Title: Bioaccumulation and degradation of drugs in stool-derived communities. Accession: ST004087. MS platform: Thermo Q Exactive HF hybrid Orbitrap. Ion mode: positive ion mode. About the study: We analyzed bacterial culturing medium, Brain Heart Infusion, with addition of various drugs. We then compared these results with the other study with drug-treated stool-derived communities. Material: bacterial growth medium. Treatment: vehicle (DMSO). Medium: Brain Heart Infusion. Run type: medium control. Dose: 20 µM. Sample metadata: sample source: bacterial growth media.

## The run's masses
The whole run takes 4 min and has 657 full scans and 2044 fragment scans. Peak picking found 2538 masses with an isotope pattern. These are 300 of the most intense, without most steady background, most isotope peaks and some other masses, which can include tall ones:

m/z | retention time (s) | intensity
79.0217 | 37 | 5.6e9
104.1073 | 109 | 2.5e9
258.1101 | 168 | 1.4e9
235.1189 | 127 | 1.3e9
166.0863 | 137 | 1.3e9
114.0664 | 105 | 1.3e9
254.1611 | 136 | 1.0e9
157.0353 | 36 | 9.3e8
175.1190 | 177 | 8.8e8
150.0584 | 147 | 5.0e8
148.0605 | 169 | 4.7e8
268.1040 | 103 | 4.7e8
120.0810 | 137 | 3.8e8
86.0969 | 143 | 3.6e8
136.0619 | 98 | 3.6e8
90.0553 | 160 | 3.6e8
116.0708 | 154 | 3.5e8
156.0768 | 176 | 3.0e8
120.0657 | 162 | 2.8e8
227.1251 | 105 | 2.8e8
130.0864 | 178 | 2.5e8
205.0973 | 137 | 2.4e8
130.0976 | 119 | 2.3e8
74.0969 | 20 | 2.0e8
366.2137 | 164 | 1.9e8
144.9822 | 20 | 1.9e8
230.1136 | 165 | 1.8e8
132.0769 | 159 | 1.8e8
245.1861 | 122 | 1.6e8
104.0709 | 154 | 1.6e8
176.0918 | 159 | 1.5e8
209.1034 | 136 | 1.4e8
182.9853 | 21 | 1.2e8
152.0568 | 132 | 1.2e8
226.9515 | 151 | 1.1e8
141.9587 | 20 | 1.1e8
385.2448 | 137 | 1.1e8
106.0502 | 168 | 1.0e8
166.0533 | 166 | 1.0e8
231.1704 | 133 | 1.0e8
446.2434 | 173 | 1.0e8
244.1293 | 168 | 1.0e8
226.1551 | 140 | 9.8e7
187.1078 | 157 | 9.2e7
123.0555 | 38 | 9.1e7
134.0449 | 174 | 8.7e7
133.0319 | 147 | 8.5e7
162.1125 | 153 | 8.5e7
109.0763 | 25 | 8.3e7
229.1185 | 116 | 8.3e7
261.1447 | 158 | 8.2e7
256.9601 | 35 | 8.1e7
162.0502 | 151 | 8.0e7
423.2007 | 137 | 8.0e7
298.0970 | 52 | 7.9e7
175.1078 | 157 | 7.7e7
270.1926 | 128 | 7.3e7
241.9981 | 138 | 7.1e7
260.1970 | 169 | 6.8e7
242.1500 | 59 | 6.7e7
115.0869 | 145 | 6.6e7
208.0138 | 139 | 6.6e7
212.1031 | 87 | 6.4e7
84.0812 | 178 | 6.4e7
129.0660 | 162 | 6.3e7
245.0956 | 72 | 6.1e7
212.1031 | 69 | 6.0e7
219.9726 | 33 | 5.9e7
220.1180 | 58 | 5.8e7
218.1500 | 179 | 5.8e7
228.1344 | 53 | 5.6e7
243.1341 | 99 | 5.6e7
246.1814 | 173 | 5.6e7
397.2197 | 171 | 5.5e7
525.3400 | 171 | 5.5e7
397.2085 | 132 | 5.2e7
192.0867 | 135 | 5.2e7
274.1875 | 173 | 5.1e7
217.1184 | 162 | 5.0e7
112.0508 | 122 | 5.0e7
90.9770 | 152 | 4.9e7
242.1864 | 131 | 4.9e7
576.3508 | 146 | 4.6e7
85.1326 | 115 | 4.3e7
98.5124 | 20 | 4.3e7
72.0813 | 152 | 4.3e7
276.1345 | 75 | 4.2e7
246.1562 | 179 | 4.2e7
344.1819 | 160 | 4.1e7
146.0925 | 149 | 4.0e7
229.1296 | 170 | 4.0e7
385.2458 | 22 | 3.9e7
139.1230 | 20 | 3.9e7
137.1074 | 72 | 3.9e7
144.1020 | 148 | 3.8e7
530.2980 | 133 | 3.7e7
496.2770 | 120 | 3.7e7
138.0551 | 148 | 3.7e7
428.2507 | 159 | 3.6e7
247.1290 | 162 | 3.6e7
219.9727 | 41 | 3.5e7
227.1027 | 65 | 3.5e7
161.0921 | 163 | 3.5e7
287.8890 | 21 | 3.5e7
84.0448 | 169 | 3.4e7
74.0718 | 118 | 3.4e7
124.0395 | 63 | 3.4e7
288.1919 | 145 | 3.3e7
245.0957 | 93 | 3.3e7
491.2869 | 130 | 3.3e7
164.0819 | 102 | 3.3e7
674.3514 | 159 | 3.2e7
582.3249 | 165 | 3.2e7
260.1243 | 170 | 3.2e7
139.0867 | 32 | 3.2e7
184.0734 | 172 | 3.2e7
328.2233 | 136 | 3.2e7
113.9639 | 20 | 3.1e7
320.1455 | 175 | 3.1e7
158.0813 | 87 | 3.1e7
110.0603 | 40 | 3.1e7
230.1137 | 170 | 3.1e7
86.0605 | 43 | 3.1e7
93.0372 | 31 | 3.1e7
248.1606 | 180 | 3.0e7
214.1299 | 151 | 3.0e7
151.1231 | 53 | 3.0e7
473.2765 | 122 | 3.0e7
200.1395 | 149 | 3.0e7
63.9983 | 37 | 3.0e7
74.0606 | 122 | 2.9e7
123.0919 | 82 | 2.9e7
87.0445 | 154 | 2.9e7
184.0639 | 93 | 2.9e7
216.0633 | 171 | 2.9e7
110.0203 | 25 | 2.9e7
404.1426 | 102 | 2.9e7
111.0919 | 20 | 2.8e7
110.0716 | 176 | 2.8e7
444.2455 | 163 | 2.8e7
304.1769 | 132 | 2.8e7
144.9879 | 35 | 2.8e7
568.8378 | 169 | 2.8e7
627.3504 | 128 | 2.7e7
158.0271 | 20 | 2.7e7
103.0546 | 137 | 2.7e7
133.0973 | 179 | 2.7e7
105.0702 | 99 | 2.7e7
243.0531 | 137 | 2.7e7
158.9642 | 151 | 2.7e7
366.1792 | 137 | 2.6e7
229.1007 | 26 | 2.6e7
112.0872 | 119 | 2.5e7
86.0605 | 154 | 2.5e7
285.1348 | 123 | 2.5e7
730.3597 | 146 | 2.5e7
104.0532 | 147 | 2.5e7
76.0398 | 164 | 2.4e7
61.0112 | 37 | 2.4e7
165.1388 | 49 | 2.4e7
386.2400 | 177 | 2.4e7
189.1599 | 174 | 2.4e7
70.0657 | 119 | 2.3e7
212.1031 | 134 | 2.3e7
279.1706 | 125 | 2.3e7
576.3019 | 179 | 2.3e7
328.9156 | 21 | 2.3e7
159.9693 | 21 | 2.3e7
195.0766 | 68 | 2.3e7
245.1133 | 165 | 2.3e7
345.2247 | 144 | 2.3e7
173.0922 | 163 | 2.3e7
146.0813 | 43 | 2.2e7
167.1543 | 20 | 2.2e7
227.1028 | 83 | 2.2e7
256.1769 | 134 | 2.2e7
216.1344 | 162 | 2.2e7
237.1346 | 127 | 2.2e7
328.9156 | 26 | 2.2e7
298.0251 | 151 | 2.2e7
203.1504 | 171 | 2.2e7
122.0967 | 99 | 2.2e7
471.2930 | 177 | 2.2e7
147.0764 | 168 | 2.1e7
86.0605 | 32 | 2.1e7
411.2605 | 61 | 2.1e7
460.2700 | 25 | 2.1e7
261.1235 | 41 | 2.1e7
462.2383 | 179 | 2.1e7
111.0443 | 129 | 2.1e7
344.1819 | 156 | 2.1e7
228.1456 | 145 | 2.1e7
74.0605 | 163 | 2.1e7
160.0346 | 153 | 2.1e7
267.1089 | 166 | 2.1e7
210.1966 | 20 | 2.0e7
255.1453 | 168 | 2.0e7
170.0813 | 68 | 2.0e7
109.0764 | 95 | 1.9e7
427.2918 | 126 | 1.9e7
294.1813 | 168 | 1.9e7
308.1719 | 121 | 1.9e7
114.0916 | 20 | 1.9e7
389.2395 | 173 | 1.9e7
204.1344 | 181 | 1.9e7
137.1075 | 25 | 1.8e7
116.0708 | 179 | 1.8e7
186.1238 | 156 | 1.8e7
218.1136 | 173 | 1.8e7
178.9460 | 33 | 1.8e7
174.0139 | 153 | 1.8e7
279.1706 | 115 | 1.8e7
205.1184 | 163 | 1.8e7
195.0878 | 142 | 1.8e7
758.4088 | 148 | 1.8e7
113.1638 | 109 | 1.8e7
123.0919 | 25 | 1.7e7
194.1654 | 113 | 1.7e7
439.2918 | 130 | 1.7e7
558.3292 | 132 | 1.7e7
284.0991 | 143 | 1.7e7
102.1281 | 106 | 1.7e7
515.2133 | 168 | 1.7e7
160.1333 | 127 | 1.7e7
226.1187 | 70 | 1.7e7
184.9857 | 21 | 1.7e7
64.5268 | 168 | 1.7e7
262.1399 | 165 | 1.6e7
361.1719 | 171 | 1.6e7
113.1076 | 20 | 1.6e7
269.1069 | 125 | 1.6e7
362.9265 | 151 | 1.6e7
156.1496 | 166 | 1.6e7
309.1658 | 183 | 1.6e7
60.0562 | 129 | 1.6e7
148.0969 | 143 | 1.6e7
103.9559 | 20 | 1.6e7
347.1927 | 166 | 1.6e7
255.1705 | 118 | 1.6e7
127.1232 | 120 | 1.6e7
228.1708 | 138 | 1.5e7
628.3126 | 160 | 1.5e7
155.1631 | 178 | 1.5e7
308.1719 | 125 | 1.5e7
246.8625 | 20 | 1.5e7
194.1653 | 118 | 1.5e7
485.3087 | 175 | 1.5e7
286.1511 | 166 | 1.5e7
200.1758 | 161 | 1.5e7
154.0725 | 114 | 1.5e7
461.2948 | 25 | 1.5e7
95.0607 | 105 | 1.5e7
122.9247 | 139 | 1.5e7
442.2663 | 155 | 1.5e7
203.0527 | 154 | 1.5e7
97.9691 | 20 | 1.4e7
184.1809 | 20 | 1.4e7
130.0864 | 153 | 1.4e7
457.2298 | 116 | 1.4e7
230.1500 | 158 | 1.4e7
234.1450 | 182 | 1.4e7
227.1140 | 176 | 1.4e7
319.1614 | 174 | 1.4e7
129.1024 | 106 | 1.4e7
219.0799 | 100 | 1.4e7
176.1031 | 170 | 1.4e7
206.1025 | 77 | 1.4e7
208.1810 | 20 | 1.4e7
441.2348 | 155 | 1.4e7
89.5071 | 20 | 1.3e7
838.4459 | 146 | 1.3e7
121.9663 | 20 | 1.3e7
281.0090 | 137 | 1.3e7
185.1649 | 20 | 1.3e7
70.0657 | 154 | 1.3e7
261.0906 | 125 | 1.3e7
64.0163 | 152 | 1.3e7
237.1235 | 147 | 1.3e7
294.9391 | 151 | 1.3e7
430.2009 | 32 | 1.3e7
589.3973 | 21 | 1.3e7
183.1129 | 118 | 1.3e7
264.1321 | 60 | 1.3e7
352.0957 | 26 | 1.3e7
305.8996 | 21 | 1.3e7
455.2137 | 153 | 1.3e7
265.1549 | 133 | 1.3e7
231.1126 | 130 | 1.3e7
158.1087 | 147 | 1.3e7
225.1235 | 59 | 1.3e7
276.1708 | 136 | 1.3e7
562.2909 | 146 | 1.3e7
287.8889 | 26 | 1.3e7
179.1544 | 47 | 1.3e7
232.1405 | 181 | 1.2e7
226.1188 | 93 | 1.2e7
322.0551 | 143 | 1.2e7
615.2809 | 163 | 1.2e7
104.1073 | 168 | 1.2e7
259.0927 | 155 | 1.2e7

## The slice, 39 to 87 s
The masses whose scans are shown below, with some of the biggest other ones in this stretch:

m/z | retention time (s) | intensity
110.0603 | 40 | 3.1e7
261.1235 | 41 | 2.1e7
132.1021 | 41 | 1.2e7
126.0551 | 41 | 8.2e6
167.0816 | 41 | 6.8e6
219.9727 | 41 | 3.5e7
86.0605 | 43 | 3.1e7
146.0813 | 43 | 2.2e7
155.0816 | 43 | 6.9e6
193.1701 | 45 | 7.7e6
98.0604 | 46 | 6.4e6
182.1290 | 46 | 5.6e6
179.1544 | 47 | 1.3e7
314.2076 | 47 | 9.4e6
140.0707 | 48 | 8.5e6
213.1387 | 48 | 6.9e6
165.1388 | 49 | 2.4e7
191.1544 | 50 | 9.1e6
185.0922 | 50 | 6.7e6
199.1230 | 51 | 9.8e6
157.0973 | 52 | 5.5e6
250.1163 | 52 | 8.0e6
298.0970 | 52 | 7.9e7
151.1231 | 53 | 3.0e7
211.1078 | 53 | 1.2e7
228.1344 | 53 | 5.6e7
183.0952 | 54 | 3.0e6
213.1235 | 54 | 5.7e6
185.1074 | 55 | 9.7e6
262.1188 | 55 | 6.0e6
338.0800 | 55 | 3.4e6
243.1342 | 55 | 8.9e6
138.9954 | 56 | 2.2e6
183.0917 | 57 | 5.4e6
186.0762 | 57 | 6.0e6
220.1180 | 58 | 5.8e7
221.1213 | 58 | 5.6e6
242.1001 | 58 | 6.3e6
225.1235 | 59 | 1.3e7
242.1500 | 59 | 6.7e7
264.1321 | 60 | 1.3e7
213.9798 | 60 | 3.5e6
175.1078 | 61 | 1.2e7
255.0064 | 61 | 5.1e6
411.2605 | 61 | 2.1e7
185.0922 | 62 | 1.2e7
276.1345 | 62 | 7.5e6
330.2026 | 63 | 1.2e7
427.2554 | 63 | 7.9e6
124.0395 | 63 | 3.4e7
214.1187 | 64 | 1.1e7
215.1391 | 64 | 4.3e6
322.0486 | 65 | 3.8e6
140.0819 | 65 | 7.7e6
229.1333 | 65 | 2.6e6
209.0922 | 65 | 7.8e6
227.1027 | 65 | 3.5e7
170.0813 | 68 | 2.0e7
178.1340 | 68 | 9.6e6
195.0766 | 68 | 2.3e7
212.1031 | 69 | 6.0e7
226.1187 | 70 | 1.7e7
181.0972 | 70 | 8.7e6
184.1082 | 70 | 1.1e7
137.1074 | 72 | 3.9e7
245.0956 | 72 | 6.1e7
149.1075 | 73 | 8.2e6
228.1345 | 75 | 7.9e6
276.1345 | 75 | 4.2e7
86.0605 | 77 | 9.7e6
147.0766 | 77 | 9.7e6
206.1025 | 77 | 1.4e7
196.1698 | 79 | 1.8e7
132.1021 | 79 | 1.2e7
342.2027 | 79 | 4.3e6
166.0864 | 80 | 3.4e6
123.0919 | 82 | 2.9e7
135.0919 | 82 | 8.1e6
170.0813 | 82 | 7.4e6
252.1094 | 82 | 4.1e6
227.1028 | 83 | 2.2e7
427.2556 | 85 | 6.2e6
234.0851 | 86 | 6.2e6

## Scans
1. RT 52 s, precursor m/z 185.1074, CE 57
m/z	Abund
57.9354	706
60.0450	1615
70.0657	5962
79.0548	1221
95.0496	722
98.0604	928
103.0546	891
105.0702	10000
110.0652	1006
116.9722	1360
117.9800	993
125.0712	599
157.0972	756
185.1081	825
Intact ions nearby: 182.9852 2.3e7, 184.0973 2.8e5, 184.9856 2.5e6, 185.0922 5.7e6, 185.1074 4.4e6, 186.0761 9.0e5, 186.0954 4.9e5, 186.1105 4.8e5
Tentatively 1-[(3-methylphenyl)methyl]pyrazin-1-ium, Cc1cccc(C[n+]2ccncc2)c1 or a related isomer (C12H13N2, [M]+). Estimated probability 0.52. The spectrum may be mixed.
Candidates for C12H13N2 [M]+, with the chance of each:
1-[(3-methylphenyl)methyl]pyrazin-1-ium, Cc1cccc(C[n+]2ccncc2)c1, p=43%
1-[(4-methylphenyl)methyl]pyrazin-1-ium, Cc1ccc(C[n+]2ccncc2)cc1, p=14%
1-[(2-methylphenyl)methyl]pyrazin-1-ium, Cc1ccccc1C[n+]1ccncc1, p=7%
1-(2-phenylethyl)pyrazin-1-ium, c1ccc(CC[n+]2ccncc2)cc1, p=4%
something else, p=32%
Assigned peaks:
185.1081 C12H13N2+ precursor
105.0702 C8H9+ (C4H4N2 lost)
103.0546 C8H7+ (C4H6N2 lost)
79.0548 C6H7+
70.0657 C4H8N+

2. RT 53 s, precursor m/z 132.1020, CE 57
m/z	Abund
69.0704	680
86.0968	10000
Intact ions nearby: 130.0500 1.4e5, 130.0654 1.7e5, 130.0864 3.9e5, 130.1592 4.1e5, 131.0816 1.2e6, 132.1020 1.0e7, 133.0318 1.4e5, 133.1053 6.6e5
Ion C6H14NO2+, likely [M+H]+ of C6H13NO2; structure open. Estimated probability 0.77. Likely class: Carboxylic acids and derivatives.
Candidates for C6H13NO2 [M+H]+, with the chance of each:
Leucine, CC(C)CC(N)C(=O)O, p=15%
Isoleucine, CCC(C)C(N)C(=O)O, p=6%
something else, p=79%
Assigned peaks:
86.0968 C5H12N+ (CH2O2 lost)
69.0704 C5H9+ (CH5NO2 lost)

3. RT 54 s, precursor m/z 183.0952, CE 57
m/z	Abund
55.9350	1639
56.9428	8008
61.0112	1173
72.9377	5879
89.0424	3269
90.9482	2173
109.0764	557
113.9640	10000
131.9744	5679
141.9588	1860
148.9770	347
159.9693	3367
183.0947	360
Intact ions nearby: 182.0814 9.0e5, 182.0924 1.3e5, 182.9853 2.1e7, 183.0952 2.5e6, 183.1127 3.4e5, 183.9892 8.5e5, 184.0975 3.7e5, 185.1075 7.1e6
Likely inorganic or metal-containing ion. Estimated probability 0.80. The spectrum may be mixed.

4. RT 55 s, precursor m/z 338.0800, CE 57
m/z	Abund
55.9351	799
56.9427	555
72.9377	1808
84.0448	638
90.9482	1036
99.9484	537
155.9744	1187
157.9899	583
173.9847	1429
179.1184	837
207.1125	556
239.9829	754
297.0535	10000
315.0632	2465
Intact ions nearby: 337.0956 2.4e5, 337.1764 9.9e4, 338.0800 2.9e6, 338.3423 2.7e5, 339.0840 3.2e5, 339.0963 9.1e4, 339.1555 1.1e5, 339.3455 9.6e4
Reads as iron adduct ion (FeC13H20N3O4+). Estimated probability 0.61.

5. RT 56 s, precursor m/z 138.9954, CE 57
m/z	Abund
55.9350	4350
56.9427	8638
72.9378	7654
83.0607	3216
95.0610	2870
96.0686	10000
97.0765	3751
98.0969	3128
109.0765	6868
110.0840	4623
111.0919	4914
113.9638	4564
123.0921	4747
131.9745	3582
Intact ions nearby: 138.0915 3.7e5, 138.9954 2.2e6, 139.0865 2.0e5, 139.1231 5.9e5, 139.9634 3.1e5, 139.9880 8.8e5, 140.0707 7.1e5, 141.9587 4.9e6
Likely inorganic or metal-containing ion. Estimated probability 0.80.

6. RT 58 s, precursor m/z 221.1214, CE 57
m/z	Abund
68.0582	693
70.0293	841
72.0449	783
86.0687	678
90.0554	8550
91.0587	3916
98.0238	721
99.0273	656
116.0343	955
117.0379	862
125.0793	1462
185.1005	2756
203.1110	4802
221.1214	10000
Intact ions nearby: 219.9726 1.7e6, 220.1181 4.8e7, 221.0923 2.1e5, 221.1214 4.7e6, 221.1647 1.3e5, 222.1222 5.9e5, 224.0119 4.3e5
The ion is C9H18NO5+. The selected precursor is its M+1 isotope peak.

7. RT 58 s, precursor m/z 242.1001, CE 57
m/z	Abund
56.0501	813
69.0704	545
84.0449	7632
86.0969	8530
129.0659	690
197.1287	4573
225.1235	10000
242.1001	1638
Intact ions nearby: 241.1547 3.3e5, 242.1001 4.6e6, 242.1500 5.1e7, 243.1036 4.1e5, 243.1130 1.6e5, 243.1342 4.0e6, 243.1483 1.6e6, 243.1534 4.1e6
The ion is C9H17NNaO5+. This ion alone may not settle the call. Estimated probability 0.98. The spectrum may be mixed.
Assigned peaks:
242.1001 C9H17NNaO5+ precursor
86.0969 C5H12N+
84.0449 C4H6NO+
69.0704 C5H9+
56.0501 C3H6N+

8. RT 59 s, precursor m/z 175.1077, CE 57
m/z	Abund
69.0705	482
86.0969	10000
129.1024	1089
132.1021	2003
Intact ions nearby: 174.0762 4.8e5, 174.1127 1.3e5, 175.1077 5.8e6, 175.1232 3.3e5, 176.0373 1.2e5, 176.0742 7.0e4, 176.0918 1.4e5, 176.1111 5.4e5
Tentatively 2-(carbamoylamino)-3-methylpentanoic acid, CCC(C)C(NC(N)=O)C(=O)O or a related isomer (C7H14N2O3, [M+H]+). Estimated probability 0.51.
Candidates for C7H14N2O3 [M+H]+, with the chance of each:
2-(carbamoylamino)-3-methylpentanoic acid, CCC(C)C(NC(N)=O)C(=O)O, p=40%
CC(C)CC(NC(N)=O)C(=O)O, p=4%
something else, p=56%
Assigned peaks:
132.1021 C6H14NO2+ (HNCO lost)
129.1024 C6H13N2O+ (CH2O2 lost)
86.0969 C5H12N+ (C2H3NO3 lost)
69.0705 C5H9+

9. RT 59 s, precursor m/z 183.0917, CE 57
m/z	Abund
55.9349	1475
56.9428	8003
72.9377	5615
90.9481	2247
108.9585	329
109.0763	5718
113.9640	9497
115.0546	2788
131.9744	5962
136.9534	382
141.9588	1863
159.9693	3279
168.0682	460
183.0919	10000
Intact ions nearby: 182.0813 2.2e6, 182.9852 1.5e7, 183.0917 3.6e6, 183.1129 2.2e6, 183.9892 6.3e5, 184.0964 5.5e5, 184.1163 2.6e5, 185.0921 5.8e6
Tentative composition C12H11N2+. Much of the strong signal is not assigned to this ion. The spectrum may be mixed.

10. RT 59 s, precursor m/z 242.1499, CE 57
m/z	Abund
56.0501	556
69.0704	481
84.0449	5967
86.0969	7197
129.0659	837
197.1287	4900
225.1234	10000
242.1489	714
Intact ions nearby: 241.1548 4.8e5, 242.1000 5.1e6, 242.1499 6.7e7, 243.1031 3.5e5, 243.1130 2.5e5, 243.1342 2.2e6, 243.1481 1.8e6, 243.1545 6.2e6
Tentatively CC(C)CC1NC(=O)C(CCC(N)=O)NC1=O or a related isomer (C11H19N3O3, [M+H]+). Estimated probability 0.64. Likely class: Carboxylic acids and derivatives.
Assigned peaks:
242.1489 C11H20N3O3+ precursor
225.1234 C11H17N2O3+ (NH3 lost)
197.1287 C10H17N2O2+ (CH3NO lost)
129.0659 C5H9N2O2+
86.0969 C5H12N+
84.0449 C4H6NO+
69.0704 C5H9+
56.0501 C3H6N+

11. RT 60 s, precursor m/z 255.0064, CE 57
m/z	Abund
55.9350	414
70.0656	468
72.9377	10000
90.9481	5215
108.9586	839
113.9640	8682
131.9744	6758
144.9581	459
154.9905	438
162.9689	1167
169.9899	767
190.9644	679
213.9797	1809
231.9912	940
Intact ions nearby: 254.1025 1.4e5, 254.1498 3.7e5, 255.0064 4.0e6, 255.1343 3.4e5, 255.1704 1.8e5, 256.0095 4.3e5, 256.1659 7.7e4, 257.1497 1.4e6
Likely inorganic or metal-containing ion. Estimated probability 0.80.

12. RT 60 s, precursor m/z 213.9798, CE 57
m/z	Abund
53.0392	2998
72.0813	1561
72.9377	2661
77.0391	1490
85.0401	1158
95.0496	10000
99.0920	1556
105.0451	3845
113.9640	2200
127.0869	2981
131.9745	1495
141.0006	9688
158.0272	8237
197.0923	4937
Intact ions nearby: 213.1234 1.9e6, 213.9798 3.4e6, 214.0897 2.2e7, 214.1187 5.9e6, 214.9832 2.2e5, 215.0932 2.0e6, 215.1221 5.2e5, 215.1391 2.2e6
Formula: undetermined. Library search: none. The spectrum may be mixed.

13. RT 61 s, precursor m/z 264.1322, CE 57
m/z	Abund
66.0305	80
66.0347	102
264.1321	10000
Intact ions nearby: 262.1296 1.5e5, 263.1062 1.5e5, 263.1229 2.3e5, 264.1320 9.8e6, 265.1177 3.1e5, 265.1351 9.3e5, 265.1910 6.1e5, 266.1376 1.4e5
Elutes with scan 10, and together they fit one molecule, C11H19N3O3, as [M+H]+ there and [M+Na]+ here. Tentatively CC(C)CC1NC(=O)C(CCC(N)=O)NC1=O or a related isomer (C11H19N3O3, [M+Na]+). Estimated probability 0.59. Likely class: Carboxylic acids and derivatives. This ion alone may not settle the call.
Assigned peaks:
264.1321 C11H19N3NaO3+ precursor
66.0347 C4H4N+

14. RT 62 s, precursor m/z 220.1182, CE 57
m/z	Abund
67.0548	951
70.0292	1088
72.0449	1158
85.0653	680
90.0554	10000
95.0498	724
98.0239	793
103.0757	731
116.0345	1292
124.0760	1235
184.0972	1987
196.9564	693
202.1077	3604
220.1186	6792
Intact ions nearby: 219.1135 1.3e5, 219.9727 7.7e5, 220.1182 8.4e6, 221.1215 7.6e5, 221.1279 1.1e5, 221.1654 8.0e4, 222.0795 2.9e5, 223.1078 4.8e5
Putatively pantothenic acid (C9H17NO5, [M+H]+): CC(C)(CO)C(O)C(=O)NCCC(=O)O.
Assigned peaks:
220.1186 C9H18NO5+ precursor
202.1077 C9H16NO4+ (H2O lost)
184.0972 C9H14NO3+ (2 H2O lost)
124.0760 C7H10NO+
116.0345 C4H6NO3+ (*C(=O)NCCC(=O)O)
103.0757 C5H11O2+ (*C(O)C(C)(C)CO)
98.0239 C4H4NO2+
95.0498 C6H7O+
90.0554 C3H8NO2+
85.0653 C5H9O+
72.0449 C3H6NO+
70.0292 C3H4NO+
67.0548 C5H7+

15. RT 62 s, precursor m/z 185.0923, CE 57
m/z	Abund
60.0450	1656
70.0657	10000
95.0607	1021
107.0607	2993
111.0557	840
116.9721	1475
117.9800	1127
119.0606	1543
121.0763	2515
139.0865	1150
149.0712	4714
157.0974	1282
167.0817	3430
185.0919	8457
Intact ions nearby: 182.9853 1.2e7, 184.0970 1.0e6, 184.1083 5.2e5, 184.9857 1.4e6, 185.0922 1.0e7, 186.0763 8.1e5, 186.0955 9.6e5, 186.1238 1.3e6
Tentatively O=C1NC(CO)C(=O)N2CCCC12 or a related isomer (C8H12N2O3, [M+H]+). Estimated probability 0.58.
Assigned peaks:
185.0919 C8H13N2O3+ precursor
167.0817 C8H11N2O2+ (H2O lost)
157.0974 C7H13N2O2+ (CO lost)
149.0712 C8H9N2O+ (2 H2O lost)
139.0865 C7H11N2O+ (CH2O2 lost)
121.0763 C7H9N2+ (CH2O2 + H2O lost)
119.0606 C7H7N2+
111.0557 C5H7N2O+ (C3H6O2 lost)
107.0607 C6H7N2+ (C2H6O3 lost)
95.0607 C5H7N2+ (C3H6O3 lost)
70.0657 C4H8N+
60.0450 C2H6NO+

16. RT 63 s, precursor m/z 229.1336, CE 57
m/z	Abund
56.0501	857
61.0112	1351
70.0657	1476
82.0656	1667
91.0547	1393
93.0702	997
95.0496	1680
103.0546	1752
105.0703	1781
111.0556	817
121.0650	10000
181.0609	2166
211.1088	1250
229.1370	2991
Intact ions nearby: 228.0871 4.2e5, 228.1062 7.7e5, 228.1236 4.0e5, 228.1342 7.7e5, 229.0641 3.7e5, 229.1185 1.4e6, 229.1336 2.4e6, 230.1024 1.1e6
Tentative composition C14H17N2O+. Estimated probability 0.53.
Assigned peaks:
121.0650 C8H9O+
111.0556 C5H7N2O+
105.0703 C8H9+
103.0546 C8H7+
95.0496 C6H7O+
93.0702 C7H9+
91.0547 C7H7+
82.0656 C5H8N+
70.0657 C4H8N+
56.0501 C3H6N+

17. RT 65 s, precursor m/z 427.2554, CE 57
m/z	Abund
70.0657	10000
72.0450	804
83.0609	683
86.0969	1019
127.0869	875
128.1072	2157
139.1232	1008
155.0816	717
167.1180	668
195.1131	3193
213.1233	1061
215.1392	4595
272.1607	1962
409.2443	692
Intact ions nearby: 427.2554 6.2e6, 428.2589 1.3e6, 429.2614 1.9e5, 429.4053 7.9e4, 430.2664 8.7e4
Ion C20H35N4O6+, likely [M+H]+ of C20H34N4O6; structure open. Estimated probability 0.89.
Candidates for C20H34N4O6 [M+H]+, with the chance of each:
CC(=O)NC(CC(C)C)C(=O)NCC(=O)N1CCCC1C(=O)NC(C(=O)O)C(C)C (in silico), p=12%
something else, p=88%
Assigned peaks:
272.1607 C12H22N3O4+
215.1392 C10H19N2O3+
213.1233 C10H17N2O3+
195.1131 C10H15N2O2+
167.1180 C9H15N2O+
155.0816 C7H11N2O2+
139.1232 C8H15N2+
128.1072 C7H14NO+
127.0869 C6H11N2O+
86.0969 C5H12N+
83.0609 C4H7N2+
72.0450 C3H6NO+
70.0657 C4H8N+

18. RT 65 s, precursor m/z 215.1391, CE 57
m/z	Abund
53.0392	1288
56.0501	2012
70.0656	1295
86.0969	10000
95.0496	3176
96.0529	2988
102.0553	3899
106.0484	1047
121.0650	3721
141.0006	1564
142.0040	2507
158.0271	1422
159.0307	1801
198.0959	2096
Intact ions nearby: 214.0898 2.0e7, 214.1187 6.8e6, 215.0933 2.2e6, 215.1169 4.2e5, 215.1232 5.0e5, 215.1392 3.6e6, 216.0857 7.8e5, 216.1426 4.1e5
Comes out with scan 17, which has this ion among its fragments, so it may be a piece formed before the scan. Without that clue: Ion C10H19N2O3+, likely [M+H]+ of C10H18N2O3; structure open. Estimated probability 0.76.
Assigned peaks:
121.0650 C8H9O+
102.0553 C4H8NO2+
95.0496 C6H7O+
86.0969 C5H12N+
70.0656 C4H8N+
56.0501 C3H6N+
53.0392 C4H5+

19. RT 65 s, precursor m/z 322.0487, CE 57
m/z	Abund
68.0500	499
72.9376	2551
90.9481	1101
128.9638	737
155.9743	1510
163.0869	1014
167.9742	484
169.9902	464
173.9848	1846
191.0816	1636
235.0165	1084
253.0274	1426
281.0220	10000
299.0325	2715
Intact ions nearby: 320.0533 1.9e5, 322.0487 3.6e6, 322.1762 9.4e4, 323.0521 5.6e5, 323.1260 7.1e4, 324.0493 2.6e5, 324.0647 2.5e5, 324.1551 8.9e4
Reads as iron adduct ion (FeC12H16N3O4+). Estimated probability 0.83.

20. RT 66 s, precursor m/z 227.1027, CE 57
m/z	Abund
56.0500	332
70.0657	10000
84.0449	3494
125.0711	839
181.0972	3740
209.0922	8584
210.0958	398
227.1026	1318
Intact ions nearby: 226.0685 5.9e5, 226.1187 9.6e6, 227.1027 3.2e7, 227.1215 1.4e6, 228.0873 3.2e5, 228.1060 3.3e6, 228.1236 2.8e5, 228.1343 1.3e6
Tentatively Cyclo(Pro-Glu), O=C(O)CCC1NC(=O)C2CCCN2C1=O or a related isomer (C10H14N2O4, [M+H]+). Estimated probability 0.63.
Assigned peaks:
227.1026 C10H15N2O4+ precursor
209.0922 C10H13N2O3+ (H2O lost)
181.0972 C9H13N2O2+ (CH2O2 lost)
125.0711 C6H9N2O+
84.0449 C4H6NO+
70.0657 C4H8N+

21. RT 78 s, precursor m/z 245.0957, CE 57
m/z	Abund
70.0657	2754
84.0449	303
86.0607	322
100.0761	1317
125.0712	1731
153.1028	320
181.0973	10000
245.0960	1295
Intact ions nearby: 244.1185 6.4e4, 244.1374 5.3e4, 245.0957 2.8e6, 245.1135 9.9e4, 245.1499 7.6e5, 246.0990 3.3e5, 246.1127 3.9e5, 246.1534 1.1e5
The ion is C10H17N2O3S+. Estimated probability 1.00.
Assigned peaks:
245.0960 C10H17N2O3S+ precursor
181.0973 C9H13N2O2+ (CH4OS lost)
125.0712 C6H9N2O+
100.0761 C5H10NO+
70.0657 C4H8N+

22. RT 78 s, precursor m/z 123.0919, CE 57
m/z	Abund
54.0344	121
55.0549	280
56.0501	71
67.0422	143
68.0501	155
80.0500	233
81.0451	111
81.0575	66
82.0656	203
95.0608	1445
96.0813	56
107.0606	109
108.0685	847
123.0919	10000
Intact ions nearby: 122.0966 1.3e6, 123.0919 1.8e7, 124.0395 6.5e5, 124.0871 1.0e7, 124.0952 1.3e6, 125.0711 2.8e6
The ion is C7H11N2+. Estimated probability 1.00. Likely class: Diazines.
Assigned peaks:
123.0919 C7H11N2+ precursor
108.0685 C6H8N2+•
107.0606 C6H7N2+ (CH4 lost)
95.0608 C5H7N2+ (C2H4 lost)
82.0656 C5H8N+ (C2H3N lost)
81.0451 C4H5N2+ (C3H6 lost)
80.0500 C5H6N+ (C2H5N lost)
68.0501 C4H6N+ (C3H5N lost)
56.0501 C3H6N+ (C4H5N lost)
55.0549 C4H7+ (C3H4N2 lost)
54.0344 C3H4N+ (C4H7N lost)

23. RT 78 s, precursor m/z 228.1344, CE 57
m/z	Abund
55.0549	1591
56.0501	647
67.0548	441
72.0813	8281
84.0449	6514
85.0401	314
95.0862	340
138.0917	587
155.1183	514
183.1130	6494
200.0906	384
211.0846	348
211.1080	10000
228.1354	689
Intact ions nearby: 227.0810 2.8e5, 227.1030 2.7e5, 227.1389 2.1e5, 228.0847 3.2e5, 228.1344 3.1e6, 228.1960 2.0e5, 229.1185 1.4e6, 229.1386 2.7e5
Ion C10H18N3O3+, likely [M+H]+ of C10H17N3O3; structure open. Estimated probability 0.93.
Candidates for C10H17N3O3 [M+H]+, with the chance of each:
CC(C)C1NC(=O)C(CCC(N)=O)NC1=O (in silico), p=19%
something else, p=81%
Assigned peaks:
228.1354 C10H18N3O3+ precursor
211.1080 C10H15N2O3+ (NH3 lost)
183.1130 C9H15N2O2+ (CH3NO lost)
155.1183 C8H15N2O+ (C2H3NO2 lost)
138.0917 C8H12NO+ (C2H6N2O2 lost)
84.0449 C4H6NO+
72.0813 C4H10N+
67.0548 C5H7+
56.0501 C3H6N+
55.0549 C4H7+

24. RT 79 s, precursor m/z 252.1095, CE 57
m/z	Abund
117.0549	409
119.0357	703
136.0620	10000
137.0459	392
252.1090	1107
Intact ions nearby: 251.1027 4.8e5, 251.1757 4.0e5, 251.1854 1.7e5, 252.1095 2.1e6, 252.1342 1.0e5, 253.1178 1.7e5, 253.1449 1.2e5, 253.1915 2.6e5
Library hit: Deoxyadenosine; C10H13N5O3; [M+H]+; Nc1ncnc2c1ncn2C1CC(O)C(CO)O1. Alternative with the same formula: 5'-deoxyadenosine (CC1OC(n2cnc3c(N)ncnc32)C(O)C1O).
Assigned peaks:
252.1090 C10H14N5O3+ precursor
137.0459 C5H5N4O+
136.0620 C5H6N5+
119.0357 C5H3N4+

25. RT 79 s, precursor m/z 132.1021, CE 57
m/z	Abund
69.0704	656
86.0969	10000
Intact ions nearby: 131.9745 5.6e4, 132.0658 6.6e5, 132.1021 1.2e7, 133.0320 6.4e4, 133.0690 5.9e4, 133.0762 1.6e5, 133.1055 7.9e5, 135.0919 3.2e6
The ion is C6H14NO2+. Estimated probability 1.00. Likely class: Carboxylic acids and derivatives.
Assigned peaks:
86.0969 C5H12N+ (CH2O2 lost)
69.0704 C5H9+ (CH5NO2 lost)

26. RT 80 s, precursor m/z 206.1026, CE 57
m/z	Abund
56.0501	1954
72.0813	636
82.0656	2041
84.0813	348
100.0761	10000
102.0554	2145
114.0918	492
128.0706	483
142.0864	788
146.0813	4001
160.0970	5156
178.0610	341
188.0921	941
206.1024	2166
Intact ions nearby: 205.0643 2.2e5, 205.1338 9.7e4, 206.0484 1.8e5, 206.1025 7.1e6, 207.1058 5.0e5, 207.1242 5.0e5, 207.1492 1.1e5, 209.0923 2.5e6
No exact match. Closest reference: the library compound, CC(NC(C(=O)O)C(C)O)C(=O)O ([M+H]+ 192.0866), shifted by +14.0157 (+CH2). 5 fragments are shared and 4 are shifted. Formula C8H15NO5, [M+H]+. The scaffold is a hypothesis.
Assigned peaks:
206.1024 C8H16NO5+ precursor
188.0921 C8H14NO4+ (H2O lost)
160.0970 C7H14NO3+ (CH2O2 lost)
146.0813 C6H12NO3+ (C2H4O2 lost)
142.0864 C7H12NO2+ (CH2O2 + H2O lost)
128.0706 C6H10NO2+ (C2H6O3 lost)
114.0918 C6H12NO+ (C2H4O4 lost)
102.0554 C4H8NO2+
100.0761 C5H10NO+
84.0813 C5H10N+
82.0656 C5H8N+
56.0501 C3H6N+

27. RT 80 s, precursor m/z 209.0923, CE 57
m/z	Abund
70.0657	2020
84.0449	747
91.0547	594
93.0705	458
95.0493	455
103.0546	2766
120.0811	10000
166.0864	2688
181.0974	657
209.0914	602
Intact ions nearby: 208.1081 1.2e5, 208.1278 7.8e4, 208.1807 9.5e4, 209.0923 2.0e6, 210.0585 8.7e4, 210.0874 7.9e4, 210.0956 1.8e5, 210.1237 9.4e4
This mass peaks at the same time as that of scan 20, which has this ion among its fragments, so it may be a piece broken off in the ion source. Without that clue: The ion is C10H13N2O3+. Estimated probability 1.00. Likely class: Carboxylic acids and derivatives.
Assigned peaks:
209.0914 C10H13N2O3+ precursor
181.0974 C9H13N2O2+ (CO lost)
166.0864 C9H12NO2+ (HNCO lost)
120.0811 C8H10N+ (C2H3NO3 lost)
103.0546 C8H7+
95.0493 C6H7O+
93.0705 C7H9+
91.0547 C7H7+
84.0449 C4H6NO+
70.0657 C4H8N+

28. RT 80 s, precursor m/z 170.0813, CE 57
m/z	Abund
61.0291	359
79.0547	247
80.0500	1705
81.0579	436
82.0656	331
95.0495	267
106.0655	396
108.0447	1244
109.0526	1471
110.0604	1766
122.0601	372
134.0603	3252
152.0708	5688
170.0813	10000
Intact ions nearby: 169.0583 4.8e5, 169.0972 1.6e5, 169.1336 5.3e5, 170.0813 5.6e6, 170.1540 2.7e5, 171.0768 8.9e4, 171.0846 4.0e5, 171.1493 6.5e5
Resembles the [M+H]+ spectrum of Ginkgotoxin (COCc1c(CO)cnc(C)c1O, m/z 184.0968); the precursor differs by -CH2. 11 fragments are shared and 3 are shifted. Likely C8H11NO3, observed as [M+H]+. Suggests one CH2 fewer (demethylated form or lower homolog). Treat the relationship as a lead only.
Assigned peaks:
170.0813 C8H12NO3+ precursor
152.0708 C8H10NO2+ (H2O lost)
134.0603 C8H8NO+ (2 H2O lost)
110.0604 C6H8NO+ (C2H4O2 lost)
109.0526 C6H7NO+•
106.0655 C7H8N+ (CH2O2 + H2O lost)
95.0495 C6H7O+ (C2H5NO2 lost)
82.0656 C5H8N+ (C3H4O3 lost)
80.0500 C5H6N+ (C3H6O3 lost)
79.0547 C6H7+ (C2H5NO3 lost)

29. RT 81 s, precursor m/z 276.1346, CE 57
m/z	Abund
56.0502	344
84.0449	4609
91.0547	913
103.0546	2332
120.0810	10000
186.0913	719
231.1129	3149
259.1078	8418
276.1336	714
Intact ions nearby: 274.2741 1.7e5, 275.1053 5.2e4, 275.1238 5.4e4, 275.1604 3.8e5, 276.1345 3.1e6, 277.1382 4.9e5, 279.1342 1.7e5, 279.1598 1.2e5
The ion is C14H18N3O3+. Estimated probability 1.00. Likely class: Carboxylic acids and derivatives.
Assigned peaks:
276.1336 C14H18N3O3+ precursor
259.1078 C14H15N2O3+ (NH3 lost)
231.1129 C13H15N2O2+ (CH3NO lost)
186.0913 C12H12NO+ (C2H6N2O2 lost)
120.0810 C8H10N+
103.0546 C8H7+
91.0547 C7H7+
84.0449 C4H6NO+

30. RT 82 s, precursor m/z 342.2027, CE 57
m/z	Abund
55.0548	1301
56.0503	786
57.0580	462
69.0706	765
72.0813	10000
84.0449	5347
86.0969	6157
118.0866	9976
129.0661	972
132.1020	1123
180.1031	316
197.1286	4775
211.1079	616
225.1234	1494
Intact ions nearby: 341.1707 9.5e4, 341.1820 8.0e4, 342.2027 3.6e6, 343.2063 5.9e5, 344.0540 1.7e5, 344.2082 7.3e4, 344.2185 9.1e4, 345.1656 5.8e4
The ion is C16H28N3O5+. Estimated probability 1.00. Likely class: Polypeptides.
Candidates, with the chance of each:
Glu-Ile-Val, CCC(C)C(NC(=O)C(N)CCC(=O)O)C(=O)NC(C(=O)O)C(C)C as [M+H-H2O]+, p=11%
CCC(C)C(NC(=O)C1CCC(=O)N1)C(=O)NC(C(=O)O)C(C)C as [M+H]+ (in silico), p=9%
something else, p=80%
Assigned peaks:
225.1234 C11H17N2O3+
211.1079 C10H15N2O3+
197.1286 C10H17N2O2+
132.1020 C6H14NO2+
129.0661 C5H9N2O2+
118.0866 C5H12NO2+
86.0969 C5H12N+
84.0449 C4H6NO+
72.0813 C4H10N+
69.0706 C5H9+
56.0503 C3H6N+
55.0548 C4H7+

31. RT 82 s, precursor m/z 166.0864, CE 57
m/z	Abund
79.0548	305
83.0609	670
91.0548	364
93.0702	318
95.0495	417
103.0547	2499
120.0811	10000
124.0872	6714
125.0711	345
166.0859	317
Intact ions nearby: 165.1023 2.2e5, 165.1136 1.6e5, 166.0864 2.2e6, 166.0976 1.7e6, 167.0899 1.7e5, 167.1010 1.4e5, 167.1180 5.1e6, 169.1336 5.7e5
The ion is C9H12NO2+. Estimated probability 1.00. Likely class: Carboxylic acids and derivatives. Possibly formed in the source.
Assigned peaks:
166.0859 C9H12NO2+ precursor
120.0811 C8H10N+ (CH2O2 lost)
103.0547 C8H7+ (CH5NO2 lost)
95.0495 C6H7O+ (C3H5NO lost)

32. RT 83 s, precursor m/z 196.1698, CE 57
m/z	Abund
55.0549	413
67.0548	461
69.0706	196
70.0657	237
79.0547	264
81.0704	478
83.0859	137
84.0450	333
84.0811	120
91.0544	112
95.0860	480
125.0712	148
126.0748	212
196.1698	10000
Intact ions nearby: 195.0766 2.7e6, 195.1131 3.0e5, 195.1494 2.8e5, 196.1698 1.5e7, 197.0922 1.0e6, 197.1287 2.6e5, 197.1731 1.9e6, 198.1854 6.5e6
Ion C12H22NO+, likely [M+H]+ of C12H21NO; structure open. Estimated probability 0.73.
Candidates for C12H21NO [M+H]+, with the chance of each:
5-[(E)-oct-1-enyl]pyrrolidin-2-one, CCCCCCC=CC1CCC(=O)N1, p=16%
something else, p=84%
Assigned peaks:
196.1698 C12H22NO+ precursor
95.0860 C7H11+
91.0544 C7H7+
84.0811 C5H10N+
84.0450 C4H6NO+
83.0859 C6H11+
81.0704 C6H9+
79.0547 C6H7+
70.0657 C4H8N+
69.0706 C5H9+
67.0548 C5H7+
55.0549 C4H7+

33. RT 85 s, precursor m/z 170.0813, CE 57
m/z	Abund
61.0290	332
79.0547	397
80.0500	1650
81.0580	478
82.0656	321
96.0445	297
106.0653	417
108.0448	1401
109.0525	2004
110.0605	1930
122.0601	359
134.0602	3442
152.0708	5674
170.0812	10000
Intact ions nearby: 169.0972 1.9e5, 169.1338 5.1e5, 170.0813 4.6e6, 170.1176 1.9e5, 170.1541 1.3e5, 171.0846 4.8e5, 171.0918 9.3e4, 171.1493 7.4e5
Level 3: related to the [M+H]+ ion of Ginkgotoxin, COCc1c(CO)cnc(C)c1O, with -CH2 (-14.0157 Da). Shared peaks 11, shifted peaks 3. That gives C8H11NO3 ([M+H]+). Reads as one CH2 fewer (demethylated form or lower homolog). The formula is firmer than the structure.
Assigned peaks:
170.0812 C8H12NO3+ precursor
152.0708 C8H10NO2+ (H2O lost)
134.0602 C8H8NO+ (2 H2O lost)
110.0605 C6H8NO+ (C2H4O2 lost)
109.0525 C6H7NO+•
106.0653 C7H8N+ (CH2O2 + H2O lost)
96.0445 C5H6NO+ (C3H6O2 lost)
82.0656 C5H8N+ (C3H4O3 lost)
80.0500 C5H6N+ (C3H6O3 lost)
79.0547 C6H7+ (C2H5NO3 lost)

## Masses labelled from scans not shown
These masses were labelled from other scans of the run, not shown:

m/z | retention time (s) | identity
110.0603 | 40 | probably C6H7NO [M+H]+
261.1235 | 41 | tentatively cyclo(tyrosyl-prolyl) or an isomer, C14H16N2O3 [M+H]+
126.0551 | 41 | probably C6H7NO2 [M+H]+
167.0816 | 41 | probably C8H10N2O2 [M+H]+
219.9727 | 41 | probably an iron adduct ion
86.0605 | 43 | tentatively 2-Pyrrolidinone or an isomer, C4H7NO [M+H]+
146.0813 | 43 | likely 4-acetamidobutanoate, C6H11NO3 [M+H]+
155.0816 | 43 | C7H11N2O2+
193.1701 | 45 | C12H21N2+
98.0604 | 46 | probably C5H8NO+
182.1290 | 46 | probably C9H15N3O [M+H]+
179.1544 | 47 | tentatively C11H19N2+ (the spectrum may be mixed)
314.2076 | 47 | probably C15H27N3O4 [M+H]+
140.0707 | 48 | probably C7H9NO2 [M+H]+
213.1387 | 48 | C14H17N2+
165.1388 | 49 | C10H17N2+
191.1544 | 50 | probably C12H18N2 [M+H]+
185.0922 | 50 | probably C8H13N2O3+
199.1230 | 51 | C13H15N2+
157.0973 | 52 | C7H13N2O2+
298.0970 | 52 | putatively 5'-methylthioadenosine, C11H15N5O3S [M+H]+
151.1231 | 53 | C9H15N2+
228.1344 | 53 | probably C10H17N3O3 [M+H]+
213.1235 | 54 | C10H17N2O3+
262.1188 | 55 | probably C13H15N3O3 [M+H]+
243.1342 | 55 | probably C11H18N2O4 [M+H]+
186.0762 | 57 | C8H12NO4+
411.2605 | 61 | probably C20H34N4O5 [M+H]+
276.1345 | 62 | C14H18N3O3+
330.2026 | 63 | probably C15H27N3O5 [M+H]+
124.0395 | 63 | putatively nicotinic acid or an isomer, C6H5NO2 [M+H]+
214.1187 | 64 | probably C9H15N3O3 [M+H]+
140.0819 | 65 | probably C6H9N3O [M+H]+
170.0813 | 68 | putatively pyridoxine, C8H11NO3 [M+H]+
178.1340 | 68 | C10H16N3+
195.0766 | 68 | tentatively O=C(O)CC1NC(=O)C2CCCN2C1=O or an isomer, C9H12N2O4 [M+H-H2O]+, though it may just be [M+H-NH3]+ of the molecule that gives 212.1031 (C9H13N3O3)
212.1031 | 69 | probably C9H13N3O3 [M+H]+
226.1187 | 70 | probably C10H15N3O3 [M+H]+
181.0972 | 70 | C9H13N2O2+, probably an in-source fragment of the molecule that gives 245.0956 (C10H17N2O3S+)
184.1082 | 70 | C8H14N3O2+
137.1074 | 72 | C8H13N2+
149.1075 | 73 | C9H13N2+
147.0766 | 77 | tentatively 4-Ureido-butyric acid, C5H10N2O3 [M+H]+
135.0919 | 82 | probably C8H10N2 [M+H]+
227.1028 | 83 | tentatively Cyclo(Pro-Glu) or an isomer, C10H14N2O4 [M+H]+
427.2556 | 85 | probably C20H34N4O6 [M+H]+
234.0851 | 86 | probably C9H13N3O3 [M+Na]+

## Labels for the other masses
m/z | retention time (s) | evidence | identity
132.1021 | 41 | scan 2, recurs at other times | probably C6H13NO2 [M+H]+ (perhaps background, or a peak's tail)
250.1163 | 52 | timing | probably [M+Na]+ of the molecule that gives 228.1344 (C10H17N3O3)
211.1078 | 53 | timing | probably [M+H-NH3]+ of the molecule that gives 228.1344 (C10H17N3O3)
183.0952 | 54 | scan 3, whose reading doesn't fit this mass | unknown
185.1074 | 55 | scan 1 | tentatively 1-[(3-methylphenyl)methyl]pyrazin-1-ium or an isomer, C12H13N2 [M]+ (the spectrum may be mixed)
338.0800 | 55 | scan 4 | probably an iron adduct ion
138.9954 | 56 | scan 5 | probably an inorganic or metal-containing ion
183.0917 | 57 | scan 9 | tentatively C12H11N2+ (the spectrum may be mixed)
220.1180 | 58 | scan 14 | putatively pantothenic acid, C9H17NO5 [M+H]+
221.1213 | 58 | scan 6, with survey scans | probably an isotope peak of 220.1180
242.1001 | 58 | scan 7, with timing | probably [M+Na]+ of the molecule that gives 220.1180 (putatively pantothenic acid)
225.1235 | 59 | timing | probably [M+H-NH3]+ of the molecule that gives 242.1500 (tentatively CC(C)CC1NC(=O)C(CCC(N)=O)NC1=O or an isomer)
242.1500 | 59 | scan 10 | tentatively CC(C)CC1NC(=O)C(CCC(N)=O)NC1=O or an isomer, C11H19N3O3 [M+H]+
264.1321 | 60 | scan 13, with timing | probably [M+Na]+ of the molecule that gives 242.1500 (tentatively CC(C)CC1NC(=O)C(CCC(N)=O)NC1=O or an isomer)
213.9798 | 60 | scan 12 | unknown
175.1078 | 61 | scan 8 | tentatively 2-(carbamoylamino)-3-methylpentanoic acid or an isomer, C7H14N2O3 [M+H]+
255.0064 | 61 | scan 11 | probably an inorganic or metal-containing ion
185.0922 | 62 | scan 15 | tentatively O=C1NC(CO)C(=O)N2CCCC12 or an isomer, C8H12N2O3 [M+H]+
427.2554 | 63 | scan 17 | probably C20H34N4O6 [M+H]+
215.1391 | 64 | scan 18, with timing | C10H19N2O3+, probably an in-source fragment of the molecule that gives 427.2554 (C20H34N4O6)
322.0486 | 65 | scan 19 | probably an iron adduct ion
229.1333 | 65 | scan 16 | tentatively C14H17N2O+
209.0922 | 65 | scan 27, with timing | C10H13N2O3+, probably an in-source fragment of the molecule that gives 227.1027 (tentatively Cyclo(Pro-Glu) or an isomer)
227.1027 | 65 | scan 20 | tentatively Cyclo(Pro-Glu) or an isomer, C10H14N2O4 [M+H]+
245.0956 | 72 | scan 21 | C10H17N2O3S+
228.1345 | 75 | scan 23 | probably C10H17N3O3 [M+H]+
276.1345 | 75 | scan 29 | C14H18N3O3+
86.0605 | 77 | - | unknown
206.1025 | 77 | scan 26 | probably C8H15NO5 [M+H]+
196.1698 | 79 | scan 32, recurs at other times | probably C12H21NO [M+H]+ (perhaps background, or a peak's tail)
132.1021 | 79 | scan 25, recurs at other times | C6H14NO2+ (perhaps background, or a peak's tail)
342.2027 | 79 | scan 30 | C16H28N3O5+
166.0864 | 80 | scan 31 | C9H12NO2+
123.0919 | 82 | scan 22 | C7H11N2+
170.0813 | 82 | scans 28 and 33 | probably C8H11NO3 [M+H]+
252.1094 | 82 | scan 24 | putatively Deoxyadenosine or an isomer, C10H13N5O3 [M+H]+

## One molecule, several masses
- At 53 s, 3 masses probably come from one molecule, C10H17N3O3: 228.1344 [M+H]+, 250.1163 [M+Na]+ and 211.1078 [M+H-NH3]+.
- At 58 s, 2 masses probably come from one molecule, putatively pantothenic acid (C9H17NO5): 220.1180 [M+H]+ and 242.1001 [M+Na]+.
- At 59 s, 3 masses probably come from one molecule, tentatively CC(C)CC1NC(=O)C(CCC(N)=O)NC1=O or an isomer (C11H19N3O3): 242.1500 [M+H]+, 264.1321 [M+Na]+ and 225.1235 [M+H-NH3]+.
- At 63 s, 2 masses probably come from one molecule, C20H34N4O6: 427.2554 [M+H]+ and 215.1391 fragment.
- At 65 s, 2 masses probably come from one molecule, tentatively Cyclo(Pro-Glu) or an isomer (C10H14N2O4): 227.1027 [M+H]+ and 209.0922 fragment.